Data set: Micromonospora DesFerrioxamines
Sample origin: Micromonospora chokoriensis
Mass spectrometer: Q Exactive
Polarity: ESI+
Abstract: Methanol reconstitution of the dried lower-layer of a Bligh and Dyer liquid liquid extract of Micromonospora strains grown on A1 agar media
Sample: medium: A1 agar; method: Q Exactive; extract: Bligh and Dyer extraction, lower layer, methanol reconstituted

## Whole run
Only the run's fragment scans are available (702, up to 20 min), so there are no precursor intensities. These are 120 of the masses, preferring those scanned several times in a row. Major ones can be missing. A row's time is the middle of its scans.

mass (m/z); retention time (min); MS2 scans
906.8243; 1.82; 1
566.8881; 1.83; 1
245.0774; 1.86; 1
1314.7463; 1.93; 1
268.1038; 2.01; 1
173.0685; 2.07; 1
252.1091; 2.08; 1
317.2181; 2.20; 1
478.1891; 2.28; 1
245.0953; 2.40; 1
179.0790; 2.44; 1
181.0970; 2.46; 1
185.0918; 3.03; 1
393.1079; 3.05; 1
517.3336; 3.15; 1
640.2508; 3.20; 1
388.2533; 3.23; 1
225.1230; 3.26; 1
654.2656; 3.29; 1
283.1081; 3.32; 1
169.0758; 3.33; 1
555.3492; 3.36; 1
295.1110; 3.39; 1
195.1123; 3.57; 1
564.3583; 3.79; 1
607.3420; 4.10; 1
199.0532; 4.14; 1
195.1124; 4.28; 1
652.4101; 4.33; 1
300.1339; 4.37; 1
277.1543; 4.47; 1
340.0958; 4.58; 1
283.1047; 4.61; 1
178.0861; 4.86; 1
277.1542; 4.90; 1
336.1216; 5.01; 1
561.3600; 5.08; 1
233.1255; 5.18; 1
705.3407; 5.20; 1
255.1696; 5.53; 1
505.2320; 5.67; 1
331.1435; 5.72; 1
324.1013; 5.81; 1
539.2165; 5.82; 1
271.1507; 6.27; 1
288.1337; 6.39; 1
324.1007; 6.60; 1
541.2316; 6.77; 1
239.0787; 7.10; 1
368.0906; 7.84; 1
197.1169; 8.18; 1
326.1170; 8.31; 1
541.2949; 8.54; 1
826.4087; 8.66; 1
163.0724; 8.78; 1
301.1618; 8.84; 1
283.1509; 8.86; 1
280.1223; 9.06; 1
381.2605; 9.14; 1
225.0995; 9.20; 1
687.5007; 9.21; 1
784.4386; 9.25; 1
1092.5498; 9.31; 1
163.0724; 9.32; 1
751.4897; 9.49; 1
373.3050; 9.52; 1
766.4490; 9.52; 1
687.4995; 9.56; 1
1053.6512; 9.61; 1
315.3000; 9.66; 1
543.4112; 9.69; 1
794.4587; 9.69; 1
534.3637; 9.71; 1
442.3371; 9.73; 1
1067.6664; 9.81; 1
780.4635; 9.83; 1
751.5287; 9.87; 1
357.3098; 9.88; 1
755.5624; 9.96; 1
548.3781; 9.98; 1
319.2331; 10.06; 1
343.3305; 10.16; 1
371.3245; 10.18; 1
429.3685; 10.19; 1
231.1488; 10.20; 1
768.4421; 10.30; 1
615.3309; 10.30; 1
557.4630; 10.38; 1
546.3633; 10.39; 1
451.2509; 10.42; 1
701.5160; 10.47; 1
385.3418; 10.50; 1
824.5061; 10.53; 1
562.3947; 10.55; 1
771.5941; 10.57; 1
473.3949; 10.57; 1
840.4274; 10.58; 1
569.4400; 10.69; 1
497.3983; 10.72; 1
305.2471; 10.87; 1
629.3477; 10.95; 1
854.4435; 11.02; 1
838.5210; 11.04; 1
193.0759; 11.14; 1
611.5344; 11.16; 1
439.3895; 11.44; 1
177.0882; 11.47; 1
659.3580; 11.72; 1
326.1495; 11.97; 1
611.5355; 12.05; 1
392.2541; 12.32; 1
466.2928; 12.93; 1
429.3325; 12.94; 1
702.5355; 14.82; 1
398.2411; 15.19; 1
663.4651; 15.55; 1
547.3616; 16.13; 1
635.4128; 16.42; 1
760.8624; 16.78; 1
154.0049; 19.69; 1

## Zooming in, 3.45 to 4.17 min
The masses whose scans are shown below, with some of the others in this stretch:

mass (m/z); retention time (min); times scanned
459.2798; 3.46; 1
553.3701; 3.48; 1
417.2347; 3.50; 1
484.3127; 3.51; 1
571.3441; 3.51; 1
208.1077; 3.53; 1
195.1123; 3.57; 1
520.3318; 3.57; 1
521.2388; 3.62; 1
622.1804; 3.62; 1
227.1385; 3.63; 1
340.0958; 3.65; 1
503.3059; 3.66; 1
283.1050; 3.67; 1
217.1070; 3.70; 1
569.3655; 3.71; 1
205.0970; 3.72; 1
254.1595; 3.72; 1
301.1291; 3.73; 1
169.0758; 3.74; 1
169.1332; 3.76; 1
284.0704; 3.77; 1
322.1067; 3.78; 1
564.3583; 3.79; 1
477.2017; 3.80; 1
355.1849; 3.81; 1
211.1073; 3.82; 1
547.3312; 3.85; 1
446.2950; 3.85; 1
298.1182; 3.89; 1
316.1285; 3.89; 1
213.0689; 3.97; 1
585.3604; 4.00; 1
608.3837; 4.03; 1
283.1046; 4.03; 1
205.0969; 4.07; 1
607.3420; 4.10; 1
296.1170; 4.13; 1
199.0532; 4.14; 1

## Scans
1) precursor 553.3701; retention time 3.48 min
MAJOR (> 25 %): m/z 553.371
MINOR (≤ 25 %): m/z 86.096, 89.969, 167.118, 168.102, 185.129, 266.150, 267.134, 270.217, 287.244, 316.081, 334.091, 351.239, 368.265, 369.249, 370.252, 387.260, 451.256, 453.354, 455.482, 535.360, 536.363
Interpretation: Likely formula C27H48N6O6 ([M+H]+, ion C27H49N6O6+).
Assigned peaks:
  m/z 86.096 C5H12N+
  m/z 167.118 C9H15N2O+
  m/z 168.102 C9H14NO2+
  m/z 185.129 C9H17N2O2+
  m/z 266.150 C13H20N3O3+
  m/z 267.134 C13H19N2O4+
  m/z 287.244 C14H31N4O2+
  m/z 351.239 C18H31N4O3+
  m/z 369.249 C18H33N4O4+
  m/z 387.260 C18H35N4O5+
  m/z 451.256 C22H35N4O6+
  m/z 453.354 C23H45N6O3+
  m/z 535.360 C27H47N6O5+ (loss of H2O)
  m/z 553.371 C27H49N6O6+ precursor
Possible structures (probability):
  0.16 O=C1CCC(=O)NCCCCCNC(=O)CCC(=O)NCCCCCNC(=O)CCC(=O)NCCCCCN1 as [M+H]+ (in silico)
  0.05 NCCCCCNC(=O)CCC(=O)NCCCCCNC(=O)CCC(=O)NCCCCCNC(=O)CCC(=O)O as [M+H-H2O]+
  0.79 not listed

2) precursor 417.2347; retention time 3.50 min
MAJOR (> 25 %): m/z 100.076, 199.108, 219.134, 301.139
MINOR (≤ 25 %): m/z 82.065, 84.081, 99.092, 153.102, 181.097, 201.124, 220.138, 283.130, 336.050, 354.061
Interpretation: Likely formula C18H32N4O7 ([M+H]+, ion C18H33N4O7+).
Assigned peaks:
  m/z 82.065 C5H8N+
  m/z 84.081 C5H10N+
  m/z 99.092 C5H11N2+
  m/z 100.076 C5H10NO+
  m/z 153.102 C8H13N2O+
  m/z 181.097 C9H13N2O2+
  m/z 199.108 C9H15N2O3+
  m/z 201.124 C9H17N2O3+
  m/z 219.134 C9H19N2O4+
  m/z 283.130 C13H19N2O5+
  m/z 301.139 C13H21N2O6+

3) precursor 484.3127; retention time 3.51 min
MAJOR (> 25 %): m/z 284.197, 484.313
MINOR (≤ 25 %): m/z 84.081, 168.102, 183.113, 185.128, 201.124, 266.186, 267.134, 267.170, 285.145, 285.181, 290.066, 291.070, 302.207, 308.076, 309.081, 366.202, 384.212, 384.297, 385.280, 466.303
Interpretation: Likely formula C23H41N5O6 ([M+H]+, ion C23H42N5O6+).
Assigned peaks:
  m/z 84.081 C5H10N+
  m/z 168.102 C9H14NO2+
  m/z 183.113 C9H15N2O2+
  m/z 185.128 C9H17N2O2+
  m/z 201.124 C9H17N2O3+
  m/z 266.186 C14H24N3O2+
  m/z 267.134 C13H19N2O4+
  m/z 267.170 C14H23N2O3+
  m/z 284.197 C14H26N3O3+
  m/z 285.145 C13H21N2O5+
  m/z 285.181 C14H25N2O4+
  m/z 302.207 C14H28N3O4+
  m/z 366.202 C18H28N3O5+
  m/z 384.212 C18H30N3O6+
  m/z 384.297 C19H38N5O3+
  m/z 385.280 C19H37N4O4+ (loss of C4H5NO2)
  m/z 466.303 C23H40N5O5+ (loss of H2O)
  m/z 484.313 C23H42N5O6+ precursor

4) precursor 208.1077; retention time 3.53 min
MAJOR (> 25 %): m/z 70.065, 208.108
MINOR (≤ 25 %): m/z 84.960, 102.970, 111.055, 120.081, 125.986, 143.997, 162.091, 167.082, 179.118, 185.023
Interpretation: Likely formula C10H13N3O2 ([M+H]+, ion C10H14N3O2+).
Assigned peaks:
  m/z 70.065 C4H8N+
  m/z 111.055 C5H7N2O+ (loss of C5H7NO)
  m/z 120.081 C8H10N+ (loss of C2H4N2O2)
  m/z 167.082 C8H11N2O2+ (loss of C2H3N)
  m/z 208.108 C10H14N3O2+ precursor

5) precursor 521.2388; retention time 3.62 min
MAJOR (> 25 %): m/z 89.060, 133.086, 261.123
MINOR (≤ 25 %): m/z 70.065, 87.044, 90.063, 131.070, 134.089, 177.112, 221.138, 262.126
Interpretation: [2M+H]+ of C14H16N2O3; probably cyclo(tyrosyl-prolyl), O=C1NC(Cc2ccc(O)cc2)C(=O)N2CCCC12 or a near isomer. This ion alone may not settle the call.
Assigned peaks:
  m/z 87.044 C4H7O2+
  m/z 261.123 C14H17N2O3+

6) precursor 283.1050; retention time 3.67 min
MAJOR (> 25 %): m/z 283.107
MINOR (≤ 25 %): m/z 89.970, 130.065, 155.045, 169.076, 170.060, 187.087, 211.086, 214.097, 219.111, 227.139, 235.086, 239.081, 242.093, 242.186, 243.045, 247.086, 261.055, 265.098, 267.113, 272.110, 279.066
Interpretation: Elutes with scan 5, and together they fit one molecule, C14H16N2O3, as [2M+H]+ there and [M+Na]+ here. That would make the ion C14H16N2NaO3+.
Assigned peaks:
  m/z 130.065 C9H8N+
  m/z 170.060 C11H8NO+
  m/z 187.087 C11H11N2O+ (loss of C3H5NaO2)
  m/z 211.086 C13H11N2O+
  m/z 283.107 C14H16N2NaO3+ precursor

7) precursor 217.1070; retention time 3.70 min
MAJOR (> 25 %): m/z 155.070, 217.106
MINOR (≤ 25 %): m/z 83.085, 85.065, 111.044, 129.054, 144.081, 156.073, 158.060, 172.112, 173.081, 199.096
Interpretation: [M+H]+ of C10H16O5; best candidate, uncertain: Lactone G (AA-DEG), O=C1CCCCC(=O)OCCOCCO1. A better scan would help confirm this.
Assigned peaks:
  m/z 83.085 C6H11+
  m/z 85.065 C5H9O+
  m/z 111.044 C6H7O2+
  m/z 129.054 C6H9O3+ (loss of C4H8O2)
  m/z 155.070 C8H11O3+ (loss of C2H6O2)
  m/z 173.081 C8H13O4+ (loss of C2H4O)
  m/z 199.096 C10H15O4+ (loss of H2O)
  m/z 217.106 C10H17O5+ precursor
Possible structures for C10H16O5 [M+H]+ (probability):
  0.55 Lactone G (AA-DEG), O=C1CCCCC(=O)OCCOCCO1
  0.45 not listed

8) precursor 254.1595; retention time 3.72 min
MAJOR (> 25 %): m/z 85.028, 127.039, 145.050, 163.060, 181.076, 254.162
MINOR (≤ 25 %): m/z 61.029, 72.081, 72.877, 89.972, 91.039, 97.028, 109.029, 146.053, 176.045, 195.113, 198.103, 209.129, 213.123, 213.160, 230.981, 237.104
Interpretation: By mass alone: 91.039 C3H7O3+.

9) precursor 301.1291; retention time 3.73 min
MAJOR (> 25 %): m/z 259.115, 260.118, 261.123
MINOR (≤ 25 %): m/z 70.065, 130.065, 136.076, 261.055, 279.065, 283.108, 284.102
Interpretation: By mass alone: 136.076 C8H10NO+, 70.065 C4H8N+.

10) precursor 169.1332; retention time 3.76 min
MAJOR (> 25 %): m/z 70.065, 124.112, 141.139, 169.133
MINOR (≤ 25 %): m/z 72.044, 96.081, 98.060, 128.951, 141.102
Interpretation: Composition C9H17N2O+; not identified further.
Assigned peaks:
  m/z 70.065 C4H8N+ (loss of C5H9NO)
  m/z 72.044 C3H6NO+ (loss of C6H11N)
  m/z 98.060 C5H8NO+ (loss of C4H9N)
  m/z 124.112 C8H14N+ (loss of CH3NO)
  m/z 141.102 C7H13N2O+ (loss of C2H4)
  m/z 141.139 C8H17N2+ (loss of CO)
  m/z 169.133 C9H17N2O+ precursor

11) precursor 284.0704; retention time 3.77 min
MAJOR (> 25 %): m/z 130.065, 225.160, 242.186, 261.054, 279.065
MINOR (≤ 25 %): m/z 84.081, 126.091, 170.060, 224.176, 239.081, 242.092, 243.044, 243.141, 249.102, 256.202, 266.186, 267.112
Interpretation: By mass alone: 130.065 C9H8N+, 126.091 C7H12NO+, 84.081 C5H10N+. Commonly read as 130.065 (indole methylene), though other structures fit.

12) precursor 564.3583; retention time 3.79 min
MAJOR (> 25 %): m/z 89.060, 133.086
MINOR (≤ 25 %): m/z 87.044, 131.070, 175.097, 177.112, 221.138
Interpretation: C24H50O13, seen as [M+NH4]+. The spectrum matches dodecaethylene glycol, OCCOCCOCCOCCOCCOCCOCCOCCOCCOCCOCCOCCO (MSI level 2).
Assigned peaks:
  m/z 87.044 C4H7O2+
  m/z 89.060 C4H9O2+ from *CCOCCO
  m/z 131.070 C6H11O3+
  m/z 133.086 C6H13O3+ from *CCOCCOCCO
  m/z 175.097 C8H15O4+
  m/z 177.112 C8H17O4+ from *CCOCCOCCOCCO
  m/z 221.138 C10H21O5+ from *CCOCCOCCOCCOCCO

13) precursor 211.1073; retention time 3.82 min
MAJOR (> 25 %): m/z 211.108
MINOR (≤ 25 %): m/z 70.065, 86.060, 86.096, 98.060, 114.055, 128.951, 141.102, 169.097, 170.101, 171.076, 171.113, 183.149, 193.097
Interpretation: Likely formula C10H14N2O3 ([M+H]+, ion C10H15N2O3+).
Assigned peaks:
  m/z 70.065 C4H8N+
  m/z 86.060 C4H8NO+
  m/z 86.096 C5H12N+
  m/z 98.060 C5H8NO+
  m/z 114.055 C5H8NO2+ (loss of C5H7NO)
  m/z 141.102 C7H13N2O+ (loss of C3H2O2)
  m/z 169.097 C8H13N2O2+ (loss of C2H2O)
  m/z 171.076 C7H11N2O3+ (loss of C3H4)
  m/z 211.108 C10H15N2O3+ precursor
Possible structures for C10H14N2O3 [M+H]+ (probability):
  0.28 Cyclic-Pro-hyp, O=C1C2CC(O)CN2C(=O)C2CCCN12
  0.72 not listed

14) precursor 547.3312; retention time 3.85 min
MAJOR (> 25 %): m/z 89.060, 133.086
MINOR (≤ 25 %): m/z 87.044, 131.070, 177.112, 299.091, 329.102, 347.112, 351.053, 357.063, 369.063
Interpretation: Elutes with scan 12, and the two masses fit one molecule, C24H50O13, as [M+NH4]+ there and [M+H]+ here. Likely dodecaethylene glycol, OCCOCCOCCOCCOCCOCCOCCOCCOCCOCCOCCOCCO (C24H50O13, [M+H]+). Likely class: Organooxygen compounds.
Assigned peaks:
  m/z 87.044 C4H7O2+
  m/z 89.060 C4H9O2+ from *CCOCCO
  m/z 133.086 C6H13O3+ from *CCOCCOCCO
  m/z 177.112 C8H17O4+ from *CCOCCOCCOCCO
Possible structures for C24H50O13 [M+H]+ (probability):
  0.82 dodecaethylene glycol, OCCOCCOCCOCCOCCOCCOCCOCCOCCOCCOCCOCCO
  0.18 not listed

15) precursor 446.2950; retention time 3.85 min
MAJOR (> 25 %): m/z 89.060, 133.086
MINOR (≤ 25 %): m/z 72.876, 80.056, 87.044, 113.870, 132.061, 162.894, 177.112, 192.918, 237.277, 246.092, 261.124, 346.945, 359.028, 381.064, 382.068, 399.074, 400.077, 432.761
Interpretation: Likely formula C19H40O10 ([M+NH4]+, ion C19H44NO10+). A better scan would help confirm this.
Assigned peaks:
  m/z 87.044 C4H7O2+
  m/z 89.060 C4H9O2+
  m/z 133.086 C6H13O3+
  m/z 177.112 C8H17O4+
Possible structures for C19H40O10 [M+NH4]+ (probability):
  0.24 CC(O)COCCOCCOCCOCCOCCOCCOCCOCCO
  0.08 CC(CO)OCCOCCOCCOCCOCCOCCOCCOCCO (in silico)
  0.06 nonaethylene glycol monomethyl ether, COCCOCCOCCOCCOCCOCCOCCOCCOCCO
  0.03 OCCCOCCOCCOCCOCCOCCOCCOCCOCCO (in silico)
  0.59 not listed

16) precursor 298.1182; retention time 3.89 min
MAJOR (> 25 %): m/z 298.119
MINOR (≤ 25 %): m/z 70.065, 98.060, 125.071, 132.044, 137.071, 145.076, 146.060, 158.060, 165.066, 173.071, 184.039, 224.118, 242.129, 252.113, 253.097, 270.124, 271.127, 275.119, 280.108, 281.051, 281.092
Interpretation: Composition C16H16N3O3+; not identified further.
Assigned peaks:
  m/z 70.065 C4H8N+
  m/z 98.060 C5H8NO+
  m/z 125.071 C6H9N2O+
  m/z 132.044 C8H6NO+
  m/z 137.071 C7H9N2O+
  m/z 145.076 C9H9N2+
  m/z 146.060 C9H8NO+
  m/z 158.060 C10H8NO+
  m/z 165.066 C8H9N2O2+
  m/z 173.071 C10H9N2O+
  m/z 184.039 C11H6NO2+
  m/z 224.118 C14H14N3+ (loss of C2H2O3)
  m/z 242.129 C14H16N3O+ (loss of C2O2)
  m/z 252.113 C15H14N3O+ (loss of CH2O2)
  m/z 253.097 C15H13N2O2+ (loss of CH3NO)
  m/z 270.124 C15H16N3O2+ (loss of CO)
  m/z 280.108 C16H14N3O2+ (loss of H2O)
  m/z 281.092 C16H13N2O3+ (loss of NH3)
  m/z 298.119 C16H16N3O3+ precursor

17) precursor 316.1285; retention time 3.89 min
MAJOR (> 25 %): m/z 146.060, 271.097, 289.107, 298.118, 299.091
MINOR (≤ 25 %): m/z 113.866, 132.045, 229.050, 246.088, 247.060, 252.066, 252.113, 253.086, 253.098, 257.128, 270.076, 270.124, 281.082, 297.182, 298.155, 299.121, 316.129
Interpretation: Likely formula C16H17N3O4 ([M+H]+, ion C16H18N3O4+).
Assigned peaks:
  m/z 132.045 C8H6NO+
  m/z 146.060 C9H8NO+
  m/z 229.050 C13H9O4+ (loss of C3H9N3)
  m/z 246.088 C12H12N3O3+ (loss of C4H6O)
  m/z 252.066 C15H10NO3+
  m/z 252.113 C15H14N3O+ (loss of CH2O2 + H2O)
  m/z 253.098 C15H13N2O2+ (loss of CH5NO2)
  m/z 270.124 C15H16N3O2+ (loss of CH2O2)
  m/z 298.118 C16H16N3O3+ (loss of H2O)
  m/z 316.129 C16H18N3O4+ precursor
Possible structures for C16H17N3O4 [M+H]+ (probability):
  0.36 Maremycin D2, C=C1NC(=O)C(C(C)C2(O)C(=O)N(C)c3ccccc32)NC1=O
  0.14 Asperochramide D, O=C1NC(CC2(O)C(=O)Nc3ccccc32)C(=O)N2CCCC12
  0.09 PyroGlu-Trp, O=C1CCC(C(=O)NC(Cc2c[nH]c3ccccc23)C(=O)O)N1
  0.41 not listed

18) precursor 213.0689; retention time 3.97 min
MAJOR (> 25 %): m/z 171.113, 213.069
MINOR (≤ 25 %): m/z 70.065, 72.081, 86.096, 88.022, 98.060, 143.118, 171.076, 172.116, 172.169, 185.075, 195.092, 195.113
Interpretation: Likely formula C9H12N2O2S ([M+H]+, ion C9H13N2O2S+).

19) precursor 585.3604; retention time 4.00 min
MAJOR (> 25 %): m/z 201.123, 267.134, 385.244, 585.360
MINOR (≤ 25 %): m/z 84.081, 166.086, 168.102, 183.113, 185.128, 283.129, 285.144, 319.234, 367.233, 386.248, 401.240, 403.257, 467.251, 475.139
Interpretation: [M+H]+ of dehydroxynocardamine (C27H48N6O8); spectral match. O=C1CCC(=O)NCCCCCN(O)C(=O)CCC(=O)NCCCCCN(O)C(=O)CCC(=O)NCCCCCN1.
Assigned peaks:
  m/z 84.081 C5H10N+
  m/z 166.086 C9H12NO2+
  m/z 168.102 C9H14NO2+
  m/z 183.113 C9H15N2O2+
  m/z 185.128 C9H17N2O2+
  m/z 201.123 C9H17N2O3+
  m/z 267.134 C13H19N2O4+
  m/z 285.144 C13H21N2O5+
  m/z 319.234 C14H31N4O4+
  m/z 385.244 C18H33N4O5+
  m/z 585.360 C27H49N6O8+ precursor

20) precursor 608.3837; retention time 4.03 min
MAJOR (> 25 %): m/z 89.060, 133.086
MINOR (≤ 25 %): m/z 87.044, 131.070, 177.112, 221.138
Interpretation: Formula C26H54O14, ion [M+NH4]+. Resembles HO-PEG13-OH (OCCOCCOCCOCCOCCOCCOCCOCCOCCOCCOCCOCCOCCO) but not peak for peak; possibly an isomer.
Assigned peaks:
  m/z 87.044 C4H7O2+
  m/z 89.060 C4H9O2+
  m/z 133.086 C6H13O3+
  m/z 177.112 C8H17O4+
  m/z 221.138 C10H21O5+

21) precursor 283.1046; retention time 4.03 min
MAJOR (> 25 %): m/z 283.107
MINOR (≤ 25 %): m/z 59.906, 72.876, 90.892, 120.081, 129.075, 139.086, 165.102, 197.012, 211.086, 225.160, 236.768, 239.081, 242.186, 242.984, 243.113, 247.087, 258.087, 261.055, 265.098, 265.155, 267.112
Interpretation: Composition C14H16N2NaO3+; not identified further. This ion alone may not settle the call.

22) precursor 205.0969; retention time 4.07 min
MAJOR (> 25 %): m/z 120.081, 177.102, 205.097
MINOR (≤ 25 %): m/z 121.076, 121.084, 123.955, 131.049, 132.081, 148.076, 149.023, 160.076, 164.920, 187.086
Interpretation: Composition C11H13N2O2+; not identified further.
Assigned peaks:
  m/z 120.081 C8H10N+ (loss of C3H3NO2)
  m/z 121.076 C7H9N2+ (loss of C4H4O2)
  m/z 131.049 C9H7O+ (loss of C2H6N2O)
  m/z 132.081 C9H10N+ (loss of C2H3NO2)
  m/z 148.076 C9H10NO+ (loss of C2H3NO)
  m/z 160.076 C10H10NO+ (loss of CH3NO)
  m/z 177.102 C10H13N2O+ (loss of CO)
  m/z 187.086 C11H11N2O+ (loss of H2O)
  m/z 205.097 C11H13N2O2+ precursor

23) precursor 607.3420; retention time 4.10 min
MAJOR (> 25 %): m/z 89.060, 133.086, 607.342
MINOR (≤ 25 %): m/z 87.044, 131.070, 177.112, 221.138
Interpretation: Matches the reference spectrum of dehydroxynocardamine. Formula C27H48N6O8, ion [M+Na]+, structure O=C1CCC(=O)NCCCCCN(O)C(=O)CCC(=O)NCCCCCN(O)C(=O)CCC(=O)NCCCCCN1.
Assigned peaks:
  m/z 87.044 C4H7O2+
  m/z 131.070 C6H11O3+
  m/z 607.342 C27H48N6NaO8+ precursor

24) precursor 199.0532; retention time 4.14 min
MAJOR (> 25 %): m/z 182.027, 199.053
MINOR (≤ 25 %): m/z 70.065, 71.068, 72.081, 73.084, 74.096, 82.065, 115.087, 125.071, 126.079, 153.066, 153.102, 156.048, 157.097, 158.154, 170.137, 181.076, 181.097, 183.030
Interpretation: Precursor loses NH3 to 182.027. By mass alone: 125.071 C6H9N2O+, 72.081 C4H10N+, 70.065 C4H8N+. Commonly read as 70.065 (proline immonium), though other structures fit.

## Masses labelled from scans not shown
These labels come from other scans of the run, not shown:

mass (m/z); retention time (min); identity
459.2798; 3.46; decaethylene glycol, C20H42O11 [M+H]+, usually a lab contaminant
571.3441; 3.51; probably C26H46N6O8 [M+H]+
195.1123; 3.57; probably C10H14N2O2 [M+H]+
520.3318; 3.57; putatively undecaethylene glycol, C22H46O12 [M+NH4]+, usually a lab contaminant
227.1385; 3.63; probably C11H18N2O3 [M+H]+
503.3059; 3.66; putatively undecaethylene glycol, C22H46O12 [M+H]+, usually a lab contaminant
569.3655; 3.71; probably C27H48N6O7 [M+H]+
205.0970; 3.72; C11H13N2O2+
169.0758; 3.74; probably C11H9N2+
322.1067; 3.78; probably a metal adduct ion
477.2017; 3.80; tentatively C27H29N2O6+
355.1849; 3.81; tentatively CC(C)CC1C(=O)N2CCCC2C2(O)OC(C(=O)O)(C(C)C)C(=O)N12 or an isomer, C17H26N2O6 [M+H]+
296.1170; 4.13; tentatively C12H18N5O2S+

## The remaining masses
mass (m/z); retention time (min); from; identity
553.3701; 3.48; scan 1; probably C27H48N6O6 [M+H]+
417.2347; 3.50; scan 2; probably C18H32N4O7 [M+H]+
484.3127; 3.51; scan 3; probably C23H41N5O6 [M+H]+
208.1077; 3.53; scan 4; probably C10H13N3O2 [M+H]+
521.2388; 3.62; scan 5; likely cyclo(tyrosyl-prolyl) or an isomer, C14H16N2O3 [2M+H]+
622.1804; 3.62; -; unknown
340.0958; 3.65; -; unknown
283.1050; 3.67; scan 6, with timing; probably [M+Na]+ of the molecule that gives 521.2388 (likely cyclo(tyrosyl-prolyl) or an isomer)
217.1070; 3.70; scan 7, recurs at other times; tentatively Lactone G (AA-DEG), C10H16O5 [M+H]+, usually a lab contaminant (perhaps background, or a peak's tail)
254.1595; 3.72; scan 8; unknown
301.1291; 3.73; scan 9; unknown
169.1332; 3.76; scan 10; C9H17N2O+
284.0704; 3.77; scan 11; unknown
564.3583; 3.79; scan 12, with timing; probably [M+NH4]+ of the molecule that gives 547.3312 (likely dodecaethylene glycol), usually a lab contaminant
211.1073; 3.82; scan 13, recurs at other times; probably C10H14N2O3 [M+H]+ (perhaps background, or a peak's tail)
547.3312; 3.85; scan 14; likely dodecaethylene glycol, C24H50O13 [M+H]+, usually a lab contaminant
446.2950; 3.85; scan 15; probably C19H40O10 [M+NH4]+
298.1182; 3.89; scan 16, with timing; probably [M+H-H2O]+ of the molecule that gives 316.1285 (C16H17N3O4)
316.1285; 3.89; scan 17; probably C16H17N3O4 [M+H]+
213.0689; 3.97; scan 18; probably C9H12N2O2S [M+H]+
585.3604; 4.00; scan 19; putatively dehydroxynocardamine, C27H48N6O8 [M+H]+
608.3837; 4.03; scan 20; tentatively HO-PEG13-OH or an isomer, C26H54O14 [M+NH4]+, usually a lab contaminant
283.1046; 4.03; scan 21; probably C14H16N2NaO3+
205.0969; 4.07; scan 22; C11H13N2O2+
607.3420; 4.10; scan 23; putatively dehydroxynocardamine, C27H48N6O8 [M+Na]+
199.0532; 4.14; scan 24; unknown

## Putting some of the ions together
- At 3.62 min, 2 masses probably come from one molecule, likely cyclo(tyrosyl-prolyl) or an isomer (C14H16N2O3): 521.2388 [2M+H]+ and 283.1050 [M+Na]+.
- At 3.85 min, 2 masses probably come from one molecule, likely dodecaethylene glycol (C24H50O13), usually a lab contaminant: 547.3312 [M+H]+ and 564.3583 [M+NH4]+.
- At 3.89 min, 2 masses probably come from one molecule, C16H17N3O4: 316.1285 [M+H]+ and 298.1182 [M+H-H2O]+.